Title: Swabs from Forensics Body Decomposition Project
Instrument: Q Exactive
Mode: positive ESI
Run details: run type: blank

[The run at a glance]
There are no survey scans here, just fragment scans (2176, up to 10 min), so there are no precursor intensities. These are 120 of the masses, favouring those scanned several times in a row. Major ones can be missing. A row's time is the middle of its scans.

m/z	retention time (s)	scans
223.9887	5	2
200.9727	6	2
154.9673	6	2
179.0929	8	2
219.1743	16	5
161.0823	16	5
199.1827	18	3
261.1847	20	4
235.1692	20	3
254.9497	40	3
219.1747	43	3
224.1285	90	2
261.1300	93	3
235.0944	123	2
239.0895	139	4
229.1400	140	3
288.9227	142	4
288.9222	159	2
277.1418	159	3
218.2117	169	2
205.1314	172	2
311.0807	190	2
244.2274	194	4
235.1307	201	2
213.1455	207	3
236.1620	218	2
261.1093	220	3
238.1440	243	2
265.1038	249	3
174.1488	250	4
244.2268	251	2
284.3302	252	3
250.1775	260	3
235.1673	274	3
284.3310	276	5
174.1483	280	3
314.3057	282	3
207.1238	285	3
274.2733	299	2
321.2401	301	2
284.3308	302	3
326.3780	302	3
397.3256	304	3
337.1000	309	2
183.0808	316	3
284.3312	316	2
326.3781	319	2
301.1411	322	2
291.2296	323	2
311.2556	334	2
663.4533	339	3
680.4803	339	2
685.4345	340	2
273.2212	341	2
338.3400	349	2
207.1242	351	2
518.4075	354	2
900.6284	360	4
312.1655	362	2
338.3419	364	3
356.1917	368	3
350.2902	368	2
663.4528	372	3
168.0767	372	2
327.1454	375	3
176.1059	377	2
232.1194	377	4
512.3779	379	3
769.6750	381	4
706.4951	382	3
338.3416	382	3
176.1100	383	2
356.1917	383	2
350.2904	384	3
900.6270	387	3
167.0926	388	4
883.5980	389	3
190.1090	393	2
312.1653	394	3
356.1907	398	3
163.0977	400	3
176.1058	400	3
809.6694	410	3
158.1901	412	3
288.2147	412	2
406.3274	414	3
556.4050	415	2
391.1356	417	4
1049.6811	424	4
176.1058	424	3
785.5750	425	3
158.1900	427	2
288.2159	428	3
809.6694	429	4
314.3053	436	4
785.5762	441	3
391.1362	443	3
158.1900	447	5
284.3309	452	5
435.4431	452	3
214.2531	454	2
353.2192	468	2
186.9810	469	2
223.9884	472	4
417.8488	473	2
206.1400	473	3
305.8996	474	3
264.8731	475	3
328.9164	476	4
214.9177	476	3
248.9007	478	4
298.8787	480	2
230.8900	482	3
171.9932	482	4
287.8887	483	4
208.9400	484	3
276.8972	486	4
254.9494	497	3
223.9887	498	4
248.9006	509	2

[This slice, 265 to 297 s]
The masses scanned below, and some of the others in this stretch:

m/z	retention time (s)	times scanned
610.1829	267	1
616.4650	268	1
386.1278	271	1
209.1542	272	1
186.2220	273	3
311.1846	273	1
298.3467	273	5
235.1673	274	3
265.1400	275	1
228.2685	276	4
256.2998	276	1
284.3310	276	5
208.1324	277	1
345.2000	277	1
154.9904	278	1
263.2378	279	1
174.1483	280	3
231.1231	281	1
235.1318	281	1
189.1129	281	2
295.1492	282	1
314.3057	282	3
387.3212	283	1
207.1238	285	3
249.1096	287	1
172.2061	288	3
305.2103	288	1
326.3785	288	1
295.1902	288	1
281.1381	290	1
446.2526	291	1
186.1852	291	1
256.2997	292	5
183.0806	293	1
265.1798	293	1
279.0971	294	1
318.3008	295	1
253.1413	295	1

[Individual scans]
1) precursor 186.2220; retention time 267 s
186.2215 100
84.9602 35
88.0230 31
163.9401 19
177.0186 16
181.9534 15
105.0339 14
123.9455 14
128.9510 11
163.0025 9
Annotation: Best ion formula, uncertain: C12H28N+. May be an in-source fragment. Some main peaks are unassigned, so the spectrum may be mixed.

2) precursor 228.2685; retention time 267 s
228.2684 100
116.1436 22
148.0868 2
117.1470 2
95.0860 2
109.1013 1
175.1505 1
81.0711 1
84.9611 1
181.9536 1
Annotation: Ion formula C15H34N+; adduct and structure open. Class: Organonitrogen compounds. This scan alone may not settle the call.
Peak formulas, by exact mass: 228.2684: C15H34N+ precursor | 116.1436: C7H18N+

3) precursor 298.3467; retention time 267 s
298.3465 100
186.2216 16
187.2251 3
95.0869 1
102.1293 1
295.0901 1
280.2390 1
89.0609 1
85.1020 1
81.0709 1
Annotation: Ion formula C20H44N+; adduct and structure open. Class: Organonitrogen compounds. This scan alone may not settle the call.
Peak formulas, by exact mass: 298.3465: C20H44N+ precursor | 186.2216: C12H28N+ | 85.1020: C6H13+

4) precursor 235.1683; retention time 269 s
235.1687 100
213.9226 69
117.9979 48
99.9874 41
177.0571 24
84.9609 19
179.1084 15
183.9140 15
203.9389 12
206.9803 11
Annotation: Best ion formula, uncertain: C15H23O2+. May be an in-source fragment. Some main peaks are unassigned, so the spectrum may be mixed.

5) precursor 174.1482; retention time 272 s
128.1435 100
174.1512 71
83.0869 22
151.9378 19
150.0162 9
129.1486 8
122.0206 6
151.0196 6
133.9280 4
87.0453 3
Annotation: Ranked ion formulas (unconfirmed): C9H20NO2+ 0.09. Neutral losses: CH2O2 to 128.1435. Fragments with one fitting formula: 128.1435 C8H18N+.

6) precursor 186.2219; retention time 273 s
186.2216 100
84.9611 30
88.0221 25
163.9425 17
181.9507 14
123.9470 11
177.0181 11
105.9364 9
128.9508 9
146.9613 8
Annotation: Ion formula C12H28N+; adduct and structure open. May be an in-source fragment.

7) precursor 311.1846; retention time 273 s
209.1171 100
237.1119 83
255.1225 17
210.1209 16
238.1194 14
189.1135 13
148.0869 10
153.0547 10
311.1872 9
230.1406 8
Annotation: Best ion formula, uncertain: C17H27O5+.
Peak formulas, by exact mass: 311.1872: C17H27O5+ precursor | 255.1225: C13H19O5+ (C4H8 lost) | 238.1194: C13H18O4+• | 237.1119: C13H17O4+ (C4H10O lost) | 209.1171: C12H17O3+ | 189.1135: C9H17O4+ | 153.0547: C8H9O3+

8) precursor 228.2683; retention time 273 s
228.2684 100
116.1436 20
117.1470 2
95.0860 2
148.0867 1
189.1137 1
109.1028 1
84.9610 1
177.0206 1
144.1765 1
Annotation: Ion formula C15H34N+; adduct and structure open. Class: Organonitrogen compounds. This scan alone may not settle the call.
Peak formulas, by exact mass: 228.2684: C15H34N+ precursor | 116.1436: C7H18N+

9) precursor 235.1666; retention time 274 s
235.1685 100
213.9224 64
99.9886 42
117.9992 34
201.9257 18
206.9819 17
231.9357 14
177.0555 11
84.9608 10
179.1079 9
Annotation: Unknown.

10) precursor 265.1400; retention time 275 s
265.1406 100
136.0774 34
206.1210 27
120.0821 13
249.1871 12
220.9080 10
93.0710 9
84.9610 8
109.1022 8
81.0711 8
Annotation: Not annotated.

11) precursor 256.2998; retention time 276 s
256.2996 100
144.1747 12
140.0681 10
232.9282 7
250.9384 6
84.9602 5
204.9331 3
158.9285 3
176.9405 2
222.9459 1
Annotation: Ion formula C17H38N+; adduct and structure open. This scan alone may not settle the call.

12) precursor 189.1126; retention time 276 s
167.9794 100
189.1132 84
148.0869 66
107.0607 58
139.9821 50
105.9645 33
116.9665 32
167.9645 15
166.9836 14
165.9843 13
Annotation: Best ion formula, uncertain: C9H17O4+. This spectrum alone may not be enough to confirm it. Some main peaks are unassigned, so the spectrum may be mixed.

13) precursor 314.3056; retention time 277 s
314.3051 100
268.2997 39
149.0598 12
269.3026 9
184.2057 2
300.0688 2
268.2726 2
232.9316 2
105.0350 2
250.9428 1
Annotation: Best ion formula, uncertain: C19H40NO2+. This spectrum alone may not be enough to confirm it.
Peak formulas, by exact mass: 314.3051: C19H40NO2+ precursor | 268.2997: C18H38N+ (CH2O2 lost) | 184.2057: C12H26N+
Structure candidates for C19H39NO2 [M+H]+, most likely first: CCCCCCCCCCCC(NCCCCCC)C(=O)O (in silico), p=0.10 | other, p=0.90

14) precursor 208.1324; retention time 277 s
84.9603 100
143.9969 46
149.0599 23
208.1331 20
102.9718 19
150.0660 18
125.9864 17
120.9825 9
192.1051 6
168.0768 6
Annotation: Best ion formula, uncertain: C12H18NO2+. Some main peaks are unassigned, so the spectrum may be mixed.

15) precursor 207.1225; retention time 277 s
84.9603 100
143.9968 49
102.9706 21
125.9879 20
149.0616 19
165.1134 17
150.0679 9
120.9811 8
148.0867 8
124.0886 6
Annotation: Neutral losses: C2H2O to 165.1134. Fragments with one fitting formula: 148.0867 C8H10N3+.

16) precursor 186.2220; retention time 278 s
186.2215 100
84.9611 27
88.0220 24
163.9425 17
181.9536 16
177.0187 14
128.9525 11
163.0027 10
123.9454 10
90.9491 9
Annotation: Best ion formula, uncertain: C12H28N+. May be an in-source fragment.

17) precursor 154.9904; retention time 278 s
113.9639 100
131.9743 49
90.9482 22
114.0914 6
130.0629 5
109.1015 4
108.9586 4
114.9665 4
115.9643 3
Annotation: Likely inorganic or metal-containing ion.

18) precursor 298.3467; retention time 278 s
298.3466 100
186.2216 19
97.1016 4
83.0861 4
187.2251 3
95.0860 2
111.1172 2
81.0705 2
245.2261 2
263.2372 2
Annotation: Best ion formula, uncertain: C20H44N+. Class: Organonitrogen compounds.
Peak formulas, by exact mass: 298.3466: C20H44N+ precursor | 186.2216: C12H28N+ | 111.1172: C8H15+ | 97.1016: C7H13+ | 83.0861: C6H11+

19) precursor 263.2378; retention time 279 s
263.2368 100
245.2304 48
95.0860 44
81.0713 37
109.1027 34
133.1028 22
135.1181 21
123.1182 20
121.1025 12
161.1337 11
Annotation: Ion formula C18H31O+; adduct and structure open. This scan alone may not settle the call.

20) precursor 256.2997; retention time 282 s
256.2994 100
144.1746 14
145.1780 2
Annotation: Ion formula C17H38N+; adduct and structure open. Class: Organonitrogen compounds.
Peak formulas, by exact mass: 256.2994: C17H38N+ precursor | 144.1746: C9H22N+

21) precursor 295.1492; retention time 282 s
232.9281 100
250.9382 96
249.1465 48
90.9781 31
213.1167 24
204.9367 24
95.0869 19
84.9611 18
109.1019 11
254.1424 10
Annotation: Fragments with one fitting formula: 109.1019 C8H13+.

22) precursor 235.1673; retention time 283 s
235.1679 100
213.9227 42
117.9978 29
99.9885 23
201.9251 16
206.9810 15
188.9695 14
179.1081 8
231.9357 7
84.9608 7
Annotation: Best ion formula, uncertain: C13H24NaO2+. Another ion of the same compound would help confirm this.

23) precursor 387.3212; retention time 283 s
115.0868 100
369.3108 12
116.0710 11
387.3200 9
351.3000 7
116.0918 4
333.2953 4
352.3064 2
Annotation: [M+H]+ of C21H42N2O4; a weak lead is 3-hydroxyhexadecanoyl ornithine, CCCCCCCCCCCCCC(O)CC(=O)NC(CCCN)C(=O)O or something close to it. Class: Carboxylic acids and derivatives.
Peak formulas, by exact mass: 387.3200: C21H43N2O4+ precursor | 369.3108: C21H41N2O3+ (H2O lost) | 351.3000: C21H39N2O2+ (2 H2O lost) | 116.0710: C5H10NO2+ | 115.0868: C5H11N2O+

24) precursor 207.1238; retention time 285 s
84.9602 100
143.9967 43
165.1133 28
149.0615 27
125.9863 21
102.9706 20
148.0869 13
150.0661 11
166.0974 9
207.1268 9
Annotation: Best ion formula, uncertain: C10H15N4O+. This spectrum alone may not be enough to confirm it. Some main peaks are unassigned, so the spectrum may be mixed.

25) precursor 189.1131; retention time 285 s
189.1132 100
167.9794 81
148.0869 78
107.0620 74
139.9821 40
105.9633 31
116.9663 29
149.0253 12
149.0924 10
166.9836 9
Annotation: Best ion formula, uncertain: C9H17O4+. This spectrum alone may not be enough to confirm it. Some main peaks are unassigned, so the spectrum may be mixed.

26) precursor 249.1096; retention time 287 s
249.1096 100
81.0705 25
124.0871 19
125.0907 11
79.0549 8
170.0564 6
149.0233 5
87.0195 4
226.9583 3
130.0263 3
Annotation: Ion C12H18NaO4+, likely [M+Na]+ of C12H18O4; structure open. Another ion of the same compound would help confirm this.
Peak formulas, by exact mass: 249.1096: C12H18NaO4+ precursor | 81.0705: C6H9+ | 79.0549: C6H7+

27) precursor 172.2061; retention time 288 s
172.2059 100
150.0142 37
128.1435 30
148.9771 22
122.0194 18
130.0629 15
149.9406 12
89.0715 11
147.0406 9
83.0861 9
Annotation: Best ion formula, uncertain: C11H26N+.

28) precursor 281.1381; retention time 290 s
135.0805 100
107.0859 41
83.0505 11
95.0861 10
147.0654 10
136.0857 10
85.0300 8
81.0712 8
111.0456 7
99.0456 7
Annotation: Best ion formula, uncertain: C15H21O5+. May be an in-source fragment.
Peak formulas, by exact mass: 147.0654: C6H11O4+ | 135.0805: C9H11O+ | 107.0859: C8H11+ | 95.0861: C7H11+

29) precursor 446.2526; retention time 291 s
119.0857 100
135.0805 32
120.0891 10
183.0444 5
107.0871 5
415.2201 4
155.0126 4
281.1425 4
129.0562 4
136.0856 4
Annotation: Ion C25H36NO6+, likely [M+NH4]+ of C25H32O6; structure open.
Peak formulas, by exact mass: 183.0444: C12H7O2+ | 135.0805: C9H11O+ | 119.0857: C9H11+
Structure candidates for C25H32O6 [M+NH4]+, most likely first: Cc1ccc(C2OC(C(O)CO)C3OC(c4ccc(C)c(C)c4)OC(C)C3O2)cc1C, p=0.13 | Cc1ccc(C2OC3COC(c4ccc(C(C)C)cc4)OC3C(C(O)CO)O2)cc1C, p=0.09 | Cc1ccc(C2OCC3OC(c4ccc(C(C)C)cc4)OC(C(O)CO)C3O2)cc1C, p=0.05 | other, p=0.73

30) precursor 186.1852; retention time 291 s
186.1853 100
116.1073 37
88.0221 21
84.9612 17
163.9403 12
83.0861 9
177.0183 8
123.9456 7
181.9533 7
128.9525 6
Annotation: Best ion formula, uncertain: C11H24NO+.

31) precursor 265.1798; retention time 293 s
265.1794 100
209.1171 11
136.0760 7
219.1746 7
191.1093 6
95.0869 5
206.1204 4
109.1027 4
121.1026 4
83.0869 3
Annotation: Neutral losses: CH2O2 to 219.1746, C4H8 to 209.1171.

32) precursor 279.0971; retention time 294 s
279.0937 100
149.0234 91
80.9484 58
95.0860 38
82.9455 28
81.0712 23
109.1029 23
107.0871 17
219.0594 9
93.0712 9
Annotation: Fragments with one fitting formula: 95.0860 C7H11+.

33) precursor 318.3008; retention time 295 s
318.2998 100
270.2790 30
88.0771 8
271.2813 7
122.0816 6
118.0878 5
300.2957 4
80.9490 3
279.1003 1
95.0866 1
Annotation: Best ion formula, uncertain: C18H40NO3+. This scan alone may not settle the call.
Peak formulas, by exact mass: 318.2998: C18H40NO3+ precursor | 270.2790: C17H36NO+ (CH4O2 lost) | 122.0816: C4H12NO3+ | 95.0866: C7H11+

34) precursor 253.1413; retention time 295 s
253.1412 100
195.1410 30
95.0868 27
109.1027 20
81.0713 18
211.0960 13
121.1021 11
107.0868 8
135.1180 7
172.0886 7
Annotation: Best ion formula, uncertain: C12H22NaO4+. This spectrum alone may not be enough to confirm it.

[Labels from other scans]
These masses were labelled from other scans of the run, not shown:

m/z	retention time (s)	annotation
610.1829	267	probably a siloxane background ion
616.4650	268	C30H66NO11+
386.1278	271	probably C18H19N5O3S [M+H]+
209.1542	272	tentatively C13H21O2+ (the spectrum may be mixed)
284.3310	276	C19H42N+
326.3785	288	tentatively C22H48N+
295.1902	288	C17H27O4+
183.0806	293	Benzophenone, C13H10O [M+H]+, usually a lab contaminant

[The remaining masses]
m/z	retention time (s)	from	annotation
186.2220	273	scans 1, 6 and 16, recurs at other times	tentatively C12H28N+ (the spectrum may be mixed) (perhaps background, or a peak's tail)
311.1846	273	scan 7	tentatively C17H27O5+
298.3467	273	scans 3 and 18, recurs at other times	probably C20H44N+ (perhaps background, or a peak's tail)
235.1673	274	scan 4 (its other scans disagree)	tentatively C15H23O2+ (the spectrum may be mixed)
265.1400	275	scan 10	no label
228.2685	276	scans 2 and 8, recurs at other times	probably C15H34N+ (perhaps background, or a peak's tail)
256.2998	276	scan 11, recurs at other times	probably C17H38N+ (perhaps background, or a peak's tail)
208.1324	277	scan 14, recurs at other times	tentatively C12H18NO2+ (the spectrum may be mixed) (perhaps background, or a peak's tail)
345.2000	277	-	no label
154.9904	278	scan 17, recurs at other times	probably an inorganic or metal-containing ion (perhaps background, or a peak's tail)
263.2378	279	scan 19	probably C18H31O+
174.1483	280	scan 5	no label
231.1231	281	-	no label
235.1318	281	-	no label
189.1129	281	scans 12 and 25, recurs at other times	tentatively C9H17O4+ (the spectrum may be mixed) (perhaps background, or a peak's tail)
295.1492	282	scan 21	no label
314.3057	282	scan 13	tentatively C19H40NO2+
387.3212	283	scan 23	tentatively 3-hydroxyhexadecanoyl ornithine or an isomer, C21H42N2O4 [M+H]+
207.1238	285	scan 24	tentatively C10H15N4O+ (the spectrum may be mixed)
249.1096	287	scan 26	probably C12H18O4 [M+Na]+
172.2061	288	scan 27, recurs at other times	tentatively C11H26N+ (perhaps background, or a peak's tail)
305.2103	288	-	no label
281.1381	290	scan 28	tentatively C15H21O5+
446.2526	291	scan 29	probably C25H32O6 [M+NH4]+
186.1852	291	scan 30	tentatively C11H24NO+
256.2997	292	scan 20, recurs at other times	C17H38N+ (perhaps background, or a peak's tail)
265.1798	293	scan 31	no label
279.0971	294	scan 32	no label
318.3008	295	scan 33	tentatively C18H40NO3+
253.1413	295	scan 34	tentatively C12H22NaO4+